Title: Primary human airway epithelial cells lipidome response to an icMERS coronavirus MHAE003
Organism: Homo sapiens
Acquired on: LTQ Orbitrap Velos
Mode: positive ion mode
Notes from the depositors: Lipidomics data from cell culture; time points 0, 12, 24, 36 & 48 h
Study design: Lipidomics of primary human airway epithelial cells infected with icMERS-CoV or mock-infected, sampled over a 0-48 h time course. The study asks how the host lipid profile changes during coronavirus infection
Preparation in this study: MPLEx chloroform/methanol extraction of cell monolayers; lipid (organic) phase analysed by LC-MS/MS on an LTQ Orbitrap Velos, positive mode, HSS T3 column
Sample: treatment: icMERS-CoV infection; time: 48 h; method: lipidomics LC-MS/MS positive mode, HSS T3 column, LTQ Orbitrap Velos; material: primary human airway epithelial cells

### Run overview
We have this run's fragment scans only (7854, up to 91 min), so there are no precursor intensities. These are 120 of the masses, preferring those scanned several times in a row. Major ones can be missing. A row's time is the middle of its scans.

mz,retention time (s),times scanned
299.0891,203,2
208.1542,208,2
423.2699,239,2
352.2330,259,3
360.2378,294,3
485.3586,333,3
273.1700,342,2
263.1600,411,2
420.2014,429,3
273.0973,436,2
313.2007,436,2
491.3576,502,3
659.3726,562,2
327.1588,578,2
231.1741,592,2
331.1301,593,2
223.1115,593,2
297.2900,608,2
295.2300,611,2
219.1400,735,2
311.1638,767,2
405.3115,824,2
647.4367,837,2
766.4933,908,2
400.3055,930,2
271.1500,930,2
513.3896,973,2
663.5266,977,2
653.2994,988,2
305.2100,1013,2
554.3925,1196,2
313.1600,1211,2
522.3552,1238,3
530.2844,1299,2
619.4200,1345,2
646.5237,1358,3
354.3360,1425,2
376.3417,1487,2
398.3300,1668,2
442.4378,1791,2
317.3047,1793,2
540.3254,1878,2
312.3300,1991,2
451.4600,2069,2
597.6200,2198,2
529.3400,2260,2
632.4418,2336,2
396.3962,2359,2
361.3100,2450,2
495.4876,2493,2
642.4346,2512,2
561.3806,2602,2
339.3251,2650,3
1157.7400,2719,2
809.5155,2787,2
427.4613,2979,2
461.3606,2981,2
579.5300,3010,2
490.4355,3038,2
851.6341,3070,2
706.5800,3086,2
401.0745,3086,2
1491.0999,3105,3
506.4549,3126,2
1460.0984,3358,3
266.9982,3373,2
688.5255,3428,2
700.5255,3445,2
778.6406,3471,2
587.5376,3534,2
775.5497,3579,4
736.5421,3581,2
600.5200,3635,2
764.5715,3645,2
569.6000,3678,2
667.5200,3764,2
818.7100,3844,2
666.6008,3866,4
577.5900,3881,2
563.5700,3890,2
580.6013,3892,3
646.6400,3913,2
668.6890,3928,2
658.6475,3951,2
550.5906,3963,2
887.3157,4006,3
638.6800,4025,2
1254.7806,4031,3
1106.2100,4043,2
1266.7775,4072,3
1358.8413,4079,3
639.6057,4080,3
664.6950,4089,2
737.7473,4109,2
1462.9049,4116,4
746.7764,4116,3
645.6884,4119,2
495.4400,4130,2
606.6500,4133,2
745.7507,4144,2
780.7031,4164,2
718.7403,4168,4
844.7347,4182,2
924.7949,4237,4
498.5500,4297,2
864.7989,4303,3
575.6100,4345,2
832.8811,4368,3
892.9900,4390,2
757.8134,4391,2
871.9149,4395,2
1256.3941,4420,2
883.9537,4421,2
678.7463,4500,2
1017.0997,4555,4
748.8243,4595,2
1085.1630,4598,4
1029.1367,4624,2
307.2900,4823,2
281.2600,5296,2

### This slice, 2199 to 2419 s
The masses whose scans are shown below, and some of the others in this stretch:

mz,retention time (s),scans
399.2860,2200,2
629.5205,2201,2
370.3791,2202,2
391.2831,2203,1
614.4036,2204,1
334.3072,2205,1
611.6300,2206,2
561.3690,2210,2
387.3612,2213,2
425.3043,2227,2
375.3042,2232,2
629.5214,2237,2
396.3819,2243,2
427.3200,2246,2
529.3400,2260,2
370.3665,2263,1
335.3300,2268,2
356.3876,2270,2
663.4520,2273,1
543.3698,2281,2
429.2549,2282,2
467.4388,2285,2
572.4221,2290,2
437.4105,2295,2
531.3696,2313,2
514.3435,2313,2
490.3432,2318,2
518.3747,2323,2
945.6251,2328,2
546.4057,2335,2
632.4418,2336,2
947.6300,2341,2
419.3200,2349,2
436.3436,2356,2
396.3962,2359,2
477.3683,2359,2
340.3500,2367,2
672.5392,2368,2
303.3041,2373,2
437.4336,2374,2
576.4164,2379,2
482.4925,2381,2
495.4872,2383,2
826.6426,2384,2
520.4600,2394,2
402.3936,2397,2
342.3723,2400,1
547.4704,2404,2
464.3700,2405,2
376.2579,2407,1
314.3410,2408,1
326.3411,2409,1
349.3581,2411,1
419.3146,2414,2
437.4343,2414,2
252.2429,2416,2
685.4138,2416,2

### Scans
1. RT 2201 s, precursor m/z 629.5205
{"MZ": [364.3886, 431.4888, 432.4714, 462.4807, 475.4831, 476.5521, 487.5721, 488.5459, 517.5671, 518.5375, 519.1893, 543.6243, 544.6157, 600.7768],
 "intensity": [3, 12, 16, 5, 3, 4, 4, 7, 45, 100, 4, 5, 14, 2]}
Reads as inorganic or metal-containing ion. Estimated probability 0.80.

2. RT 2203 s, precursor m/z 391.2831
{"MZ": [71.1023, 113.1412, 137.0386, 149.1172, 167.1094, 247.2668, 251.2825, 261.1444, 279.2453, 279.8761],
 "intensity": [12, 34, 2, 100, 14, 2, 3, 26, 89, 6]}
Ion formula probably C24H39O4+. Much of the strong signal is not assigned to this ion.

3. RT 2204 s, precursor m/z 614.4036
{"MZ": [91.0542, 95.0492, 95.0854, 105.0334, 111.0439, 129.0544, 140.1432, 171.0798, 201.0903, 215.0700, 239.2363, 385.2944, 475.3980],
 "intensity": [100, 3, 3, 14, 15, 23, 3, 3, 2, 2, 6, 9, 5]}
C36H56NO7+; most likely C36H52O7 as [M+NH4]+. No structure assigned. Estimated probability 0.86.
Chance of each structure for C36H52O7 [M+NH4]+:
CCCCCCCCCCCCCCCC(=O)OCC(O)C1OC(c2ccccc2)OC2COC(c3ccccc3)OC21 (0.18)
CC(C)CCCCCCCCCCCCC(=O)OCC(O)C1OC(c2ccccc2)OC2COC(c3ccccc3)OC21 (0.10)
other (0.72)
Annotated peaks:
91.0542 C7H7+
105.0334 C7H5O+
111.0439 C6H7O2+
129.0544 C6H9O3+
239.2363 C16H31O+
385.2944 C22H41O5+

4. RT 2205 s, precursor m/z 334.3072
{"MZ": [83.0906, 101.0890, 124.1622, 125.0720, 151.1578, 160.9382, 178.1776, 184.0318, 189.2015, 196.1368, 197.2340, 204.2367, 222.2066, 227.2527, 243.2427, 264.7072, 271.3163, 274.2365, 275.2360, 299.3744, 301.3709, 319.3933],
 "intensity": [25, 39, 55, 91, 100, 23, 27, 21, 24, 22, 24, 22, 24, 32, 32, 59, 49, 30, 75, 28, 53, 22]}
Ion formula probably C22H40NO+. This scan alone may not settle the call. Much of the strong signal is not assigned to this ion.

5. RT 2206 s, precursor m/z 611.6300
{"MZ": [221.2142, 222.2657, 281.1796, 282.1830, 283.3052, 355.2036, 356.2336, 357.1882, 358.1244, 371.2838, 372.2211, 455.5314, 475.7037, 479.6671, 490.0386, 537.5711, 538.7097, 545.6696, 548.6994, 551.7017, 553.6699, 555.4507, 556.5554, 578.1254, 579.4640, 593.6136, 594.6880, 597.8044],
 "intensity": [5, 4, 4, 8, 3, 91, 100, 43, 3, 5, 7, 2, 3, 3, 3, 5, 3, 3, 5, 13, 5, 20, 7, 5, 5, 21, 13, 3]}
Reads as siloxane background ion. This scan alone may not settle the call. Estimated probability 0.93.

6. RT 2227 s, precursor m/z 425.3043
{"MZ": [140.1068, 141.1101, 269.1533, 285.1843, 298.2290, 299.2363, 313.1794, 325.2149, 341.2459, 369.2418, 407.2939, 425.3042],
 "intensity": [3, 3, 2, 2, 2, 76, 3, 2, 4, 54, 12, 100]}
Composition C28H41O3+; not identified further. Estimated probability 0.94.
Annotated peaks:
299.2363 C21H31O+
313.1794 C20H25O3+
341.2459 C23H33O2+ (C5H8O lost)
369.2418 C24H33O3+ (C4H8 lost)
407.2939 C28H39O2+ (H2O lost)
425.3042 C28H41O3+ (precursor)

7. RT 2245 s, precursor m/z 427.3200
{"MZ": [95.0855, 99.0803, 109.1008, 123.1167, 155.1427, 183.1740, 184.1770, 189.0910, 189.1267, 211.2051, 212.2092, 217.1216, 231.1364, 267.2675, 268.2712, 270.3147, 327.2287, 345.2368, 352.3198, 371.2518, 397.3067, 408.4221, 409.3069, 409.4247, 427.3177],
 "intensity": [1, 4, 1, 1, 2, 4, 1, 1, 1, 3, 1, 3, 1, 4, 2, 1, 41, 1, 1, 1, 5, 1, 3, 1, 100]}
Ion formula probably C28H43O3+. The call may need more than this one scan.

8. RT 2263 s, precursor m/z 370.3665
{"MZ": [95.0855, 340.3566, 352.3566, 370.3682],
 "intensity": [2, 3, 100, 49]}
C23H48NO2+; most likely C23H47NO2 as [M+H]+. No structure assigned. Estimated probability 0.91.
Annotated peaks:
352.3566 C23H46NO+ (H2O lost)
370.3682 C23H48NO2+ (precursor)

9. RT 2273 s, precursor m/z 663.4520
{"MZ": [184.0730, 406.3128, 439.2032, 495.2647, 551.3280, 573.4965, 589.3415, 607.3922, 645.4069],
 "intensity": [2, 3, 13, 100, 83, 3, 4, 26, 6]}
Likely Tris(2,4-di-tert-butylphenyl)phosphate, CC(C)(C)c1ccc(OP(=O)(Oc2ccc(C(C)(C)C)cc2C(C)(C)C)Oc2ccc(C(C)(C)C)cc2C(C)(C)C)c(C(C)(C)C)c1 (C42H63O4P, [M+H]+). Estimated probability 0.79. Class: Organic phosphoric acids and derivatives.
Chance of each structure for C42H63O4P [M+H]+:
Tris(2,4-di-tert-butylphenyl)phosphate, CC(C)(C)c1ccc(OP(=O)(Oc2ccc(C(C)(C)C)cc2C(C)(C)C)Oc2ccc(C(C)(C)C)cc2C(C)(C)C)c(C(C)(C)C)c1 (0.79)
tris(3,5-ditert-butylphenyl) phosphate, CC(C)(C)c1cc(OP(=O)(Oc2cc(C(C)(C)C)cc(C(C)(C)C)c2)Oc2cc(C(C)(C)C)cc(C(C)(C)C)c2)cc(C(C)(C)C)c1 (0.04)
other (0.17)
Annotated peaks:
439.2032 C26H32O4P+
495.2647 C30H40O4P+
551.3280 C34H48O4P+
607.3922 C38H56O4P+ (C4H8 lost)

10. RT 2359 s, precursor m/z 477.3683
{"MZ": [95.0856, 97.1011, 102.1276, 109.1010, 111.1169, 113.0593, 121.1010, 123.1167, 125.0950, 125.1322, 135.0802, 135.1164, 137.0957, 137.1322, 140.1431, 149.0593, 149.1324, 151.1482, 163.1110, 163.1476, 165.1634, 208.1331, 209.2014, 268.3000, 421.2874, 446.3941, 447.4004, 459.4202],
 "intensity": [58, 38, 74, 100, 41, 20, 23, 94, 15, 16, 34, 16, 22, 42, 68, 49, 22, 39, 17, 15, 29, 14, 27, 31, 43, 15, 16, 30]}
Low-mass fragments fit 165.1634 C12H21+, 163.1476 C12H19+, 151.1482 C11H19+, 149.1324 C11H17+, 140.1431 C9H18N+, 137.1322 C10H17+, 135.1164 C10H15+, 125.1322 C9H17+, 123.1167 C9H15+, 121.1010 C9H13+, 111.1169 C8H15+, 109.1010 C8H13+, 102.1276 C6H16N+, 97.1011 C7H13+, 95.0856 C7H11+. Candidate ion formulas, none certain: C28H49N2O4+, score 0.26.

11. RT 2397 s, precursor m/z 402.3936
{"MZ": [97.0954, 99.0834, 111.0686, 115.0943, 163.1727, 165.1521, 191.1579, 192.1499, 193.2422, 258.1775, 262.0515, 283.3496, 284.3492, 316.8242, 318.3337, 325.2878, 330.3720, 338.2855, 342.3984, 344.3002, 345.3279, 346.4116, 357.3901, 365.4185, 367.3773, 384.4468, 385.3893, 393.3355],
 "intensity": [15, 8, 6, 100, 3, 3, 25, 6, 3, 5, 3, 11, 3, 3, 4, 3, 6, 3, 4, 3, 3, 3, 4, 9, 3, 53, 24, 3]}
Ion formula probably C24H52NO3+. This scan alone may not settle the call.

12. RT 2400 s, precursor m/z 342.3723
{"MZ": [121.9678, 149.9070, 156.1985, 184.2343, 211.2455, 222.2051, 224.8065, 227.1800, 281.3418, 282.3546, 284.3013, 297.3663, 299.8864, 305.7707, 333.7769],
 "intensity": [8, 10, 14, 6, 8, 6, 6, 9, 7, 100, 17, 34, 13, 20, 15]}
Ion formula probably C22H48NO+. This scan alone may not settle the call. Much of the strong signal is not assigned to this ion.

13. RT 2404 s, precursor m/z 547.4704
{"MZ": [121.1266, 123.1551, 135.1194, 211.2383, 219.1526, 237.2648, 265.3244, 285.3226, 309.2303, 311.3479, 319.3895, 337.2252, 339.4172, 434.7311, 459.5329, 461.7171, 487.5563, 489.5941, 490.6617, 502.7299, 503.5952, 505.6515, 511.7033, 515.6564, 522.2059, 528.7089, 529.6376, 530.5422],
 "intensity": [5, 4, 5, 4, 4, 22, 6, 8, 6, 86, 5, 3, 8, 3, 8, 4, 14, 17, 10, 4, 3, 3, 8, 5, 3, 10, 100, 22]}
Composition C35H63O4+; not identified further. This scan alone may not settle the call. Much of the strong signal is not assigned to this ion.

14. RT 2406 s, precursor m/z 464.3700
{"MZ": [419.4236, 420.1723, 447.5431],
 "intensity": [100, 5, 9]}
Ion formula probably C28H50NO4+. This scan alone may not settle the call. Much of the strong signal is not assigned to this ion.

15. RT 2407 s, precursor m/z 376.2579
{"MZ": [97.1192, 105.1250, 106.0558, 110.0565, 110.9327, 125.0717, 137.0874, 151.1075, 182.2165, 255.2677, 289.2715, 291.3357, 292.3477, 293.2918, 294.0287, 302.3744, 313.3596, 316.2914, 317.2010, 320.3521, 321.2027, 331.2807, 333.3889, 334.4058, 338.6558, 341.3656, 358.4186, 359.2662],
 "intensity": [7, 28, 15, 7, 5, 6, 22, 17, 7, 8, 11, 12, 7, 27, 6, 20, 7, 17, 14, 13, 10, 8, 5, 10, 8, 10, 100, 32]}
Low-mass fragments fit 151.1075 C5H15N2O3+, 125.0717 C6H9N2O+.

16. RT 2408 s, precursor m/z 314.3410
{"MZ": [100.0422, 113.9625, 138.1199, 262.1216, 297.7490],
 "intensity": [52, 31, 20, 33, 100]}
Ion formula probably C20H44NO+. Much of the strong signal is not assigned to this ion.

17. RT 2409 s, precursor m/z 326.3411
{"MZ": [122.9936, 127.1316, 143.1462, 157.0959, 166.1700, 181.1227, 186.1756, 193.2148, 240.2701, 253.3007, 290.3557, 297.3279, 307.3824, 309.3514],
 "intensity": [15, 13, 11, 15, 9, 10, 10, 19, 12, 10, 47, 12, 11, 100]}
Ion formula probably C21H44NO+. This scan alone may not settle the call. Much of the strong signal is not assigned to this ion.

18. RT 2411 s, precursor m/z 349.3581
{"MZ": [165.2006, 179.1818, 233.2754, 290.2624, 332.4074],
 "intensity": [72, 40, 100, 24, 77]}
Ion formula probably C23H45N2+. This scan alone may not settle the call. Much of the strong signal is not assigned to this ion.

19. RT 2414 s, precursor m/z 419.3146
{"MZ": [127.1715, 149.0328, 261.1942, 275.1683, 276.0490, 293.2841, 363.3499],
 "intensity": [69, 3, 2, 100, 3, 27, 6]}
Ion formula probably C26H43O4+. Much of the strong signal is not assigned to this ion.

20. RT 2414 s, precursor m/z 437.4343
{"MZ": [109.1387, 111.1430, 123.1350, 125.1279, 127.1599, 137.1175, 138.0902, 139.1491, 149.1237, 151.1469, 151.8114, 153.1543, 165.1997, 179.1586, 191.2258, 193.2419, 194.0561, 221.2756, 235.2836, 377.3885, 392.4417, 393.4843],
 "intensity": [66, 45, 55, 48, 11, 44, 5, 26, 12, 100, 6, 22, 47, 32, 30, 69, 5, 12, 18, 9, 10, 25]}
Composition C29H57O2+; not identified further. This scan alone may not settle the call. Much of the strong signal is not assigned to this ion.

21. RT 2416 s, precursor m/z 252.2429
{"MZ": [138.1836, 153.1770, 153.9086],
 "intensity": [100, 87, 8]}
Composition C15H30N3+; not identified further. This scan alone may not settle the call. Much of the strong signal is not assigned to this ion.

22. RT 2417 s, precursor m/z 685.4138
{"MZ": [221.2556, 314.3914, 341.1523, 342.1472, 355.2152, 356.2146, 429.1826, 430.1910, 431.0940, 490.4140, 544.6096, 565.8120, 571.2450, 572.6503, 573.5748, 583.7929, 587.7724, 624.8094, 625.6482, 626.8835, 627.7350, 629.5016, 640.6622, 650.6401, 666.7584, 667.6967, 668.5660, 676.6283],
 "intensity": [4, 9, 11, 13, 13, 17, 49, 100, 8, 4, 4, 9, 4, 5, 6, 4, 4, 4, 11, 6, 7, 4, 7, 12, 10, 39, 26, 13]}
Reads as siloxane background ion. This scan alone may not settle the call. Estimated probability 0.93.

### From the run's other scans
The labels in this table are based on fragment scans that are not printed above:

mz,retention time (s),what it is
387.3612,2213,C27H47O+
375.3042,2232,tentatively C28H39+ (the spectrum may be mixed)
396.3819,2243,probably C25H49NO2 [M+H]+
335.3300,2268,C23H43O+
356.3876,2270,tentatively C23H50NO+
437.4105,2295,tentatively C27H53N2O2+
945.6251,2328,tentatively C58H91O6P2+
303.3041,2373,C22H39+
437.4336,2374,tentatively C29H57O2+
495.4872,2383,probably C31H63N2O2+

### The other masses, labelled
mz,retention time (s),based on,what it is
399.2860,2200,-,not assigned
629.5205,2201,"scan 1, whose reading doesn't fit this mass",not assigned
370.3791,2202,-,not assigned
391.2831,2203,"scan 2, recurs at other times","tentatively C24H39O4+ (the spectrum may be mixed) (perhaps background, or a peak's tail)"
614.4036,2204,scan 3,probably C36H52O7 [M+NH4]+
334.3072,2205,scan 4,tentatively C22H40NO+ (the spectrum may be mixed)
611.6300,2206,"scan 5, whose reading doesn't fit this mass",not assigned
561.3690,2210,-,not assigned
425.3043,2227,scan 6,C28H41O3+
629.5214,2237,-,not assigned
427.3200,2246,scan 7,tentatively C28H43O3+
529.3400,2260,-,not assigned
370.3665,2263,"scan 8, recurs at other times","probably C23H47NO2 [M+H]+ (perhaps background, or a peak's tail)"
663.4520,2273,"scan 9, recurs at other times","likely Tris(2,4-di-tert-butylphenyl)phosphate, C42H63O4P [M+H]+, usually a lab contaminant (perhaps background, or a peak's tail)"
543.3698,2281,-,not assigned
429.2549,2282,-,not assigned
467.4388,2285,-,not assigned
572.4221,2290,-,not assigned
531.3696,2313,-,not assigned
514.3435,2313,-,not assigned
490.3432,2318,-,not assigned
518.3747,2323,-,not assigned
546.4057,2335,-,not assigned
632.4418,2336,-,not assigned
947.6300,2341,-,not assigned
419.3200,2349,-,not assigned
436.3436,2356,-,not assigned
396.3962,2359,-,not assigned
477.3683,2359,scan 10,not assigned
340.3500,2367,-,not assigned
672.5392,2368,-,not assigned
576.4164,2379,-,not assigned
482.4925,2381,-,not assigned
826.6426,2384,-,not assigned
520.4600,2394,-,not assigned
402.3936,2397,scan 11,tentatively C24H52NO3+
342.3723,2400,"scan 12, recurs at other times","tentatively C22H48NO+ (the spectrum may be mixed) (perhaps background, or a peak's tail)"
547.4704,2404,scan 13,probably C35H63O4+ (the spectrum may be mixed)
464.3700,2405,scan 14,tentatively C28H50NO4+ (the spectrum may be mixed)
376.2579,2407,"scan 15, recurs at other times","not assigned (perhaps background, or a peak's tail)"
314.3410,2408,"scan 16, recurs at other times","tentatively C20H44NO+ (the spectrum may be mixed) (perhaps background, or a peak's tail)"
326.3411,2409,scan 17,tentatively C21H44NO+ (the spectrum may be mixed)
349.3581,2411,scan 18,tentatively C23H45N2+ (the spectrum may be mixed)
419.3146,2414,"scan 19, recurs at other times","tentatively C26H43O4+ (the spectrum may be mixed) (perhaps background, or a peak's tail)"
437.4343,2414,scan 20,probably C29H57O2+ (the spectrum may be mixed)
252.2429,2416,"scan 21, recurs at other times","probably C15H30N3+ (the spectrum may be mixed) (perhaps background, or a peak's tail)"
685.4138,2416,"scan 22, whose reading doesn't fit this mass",not assigned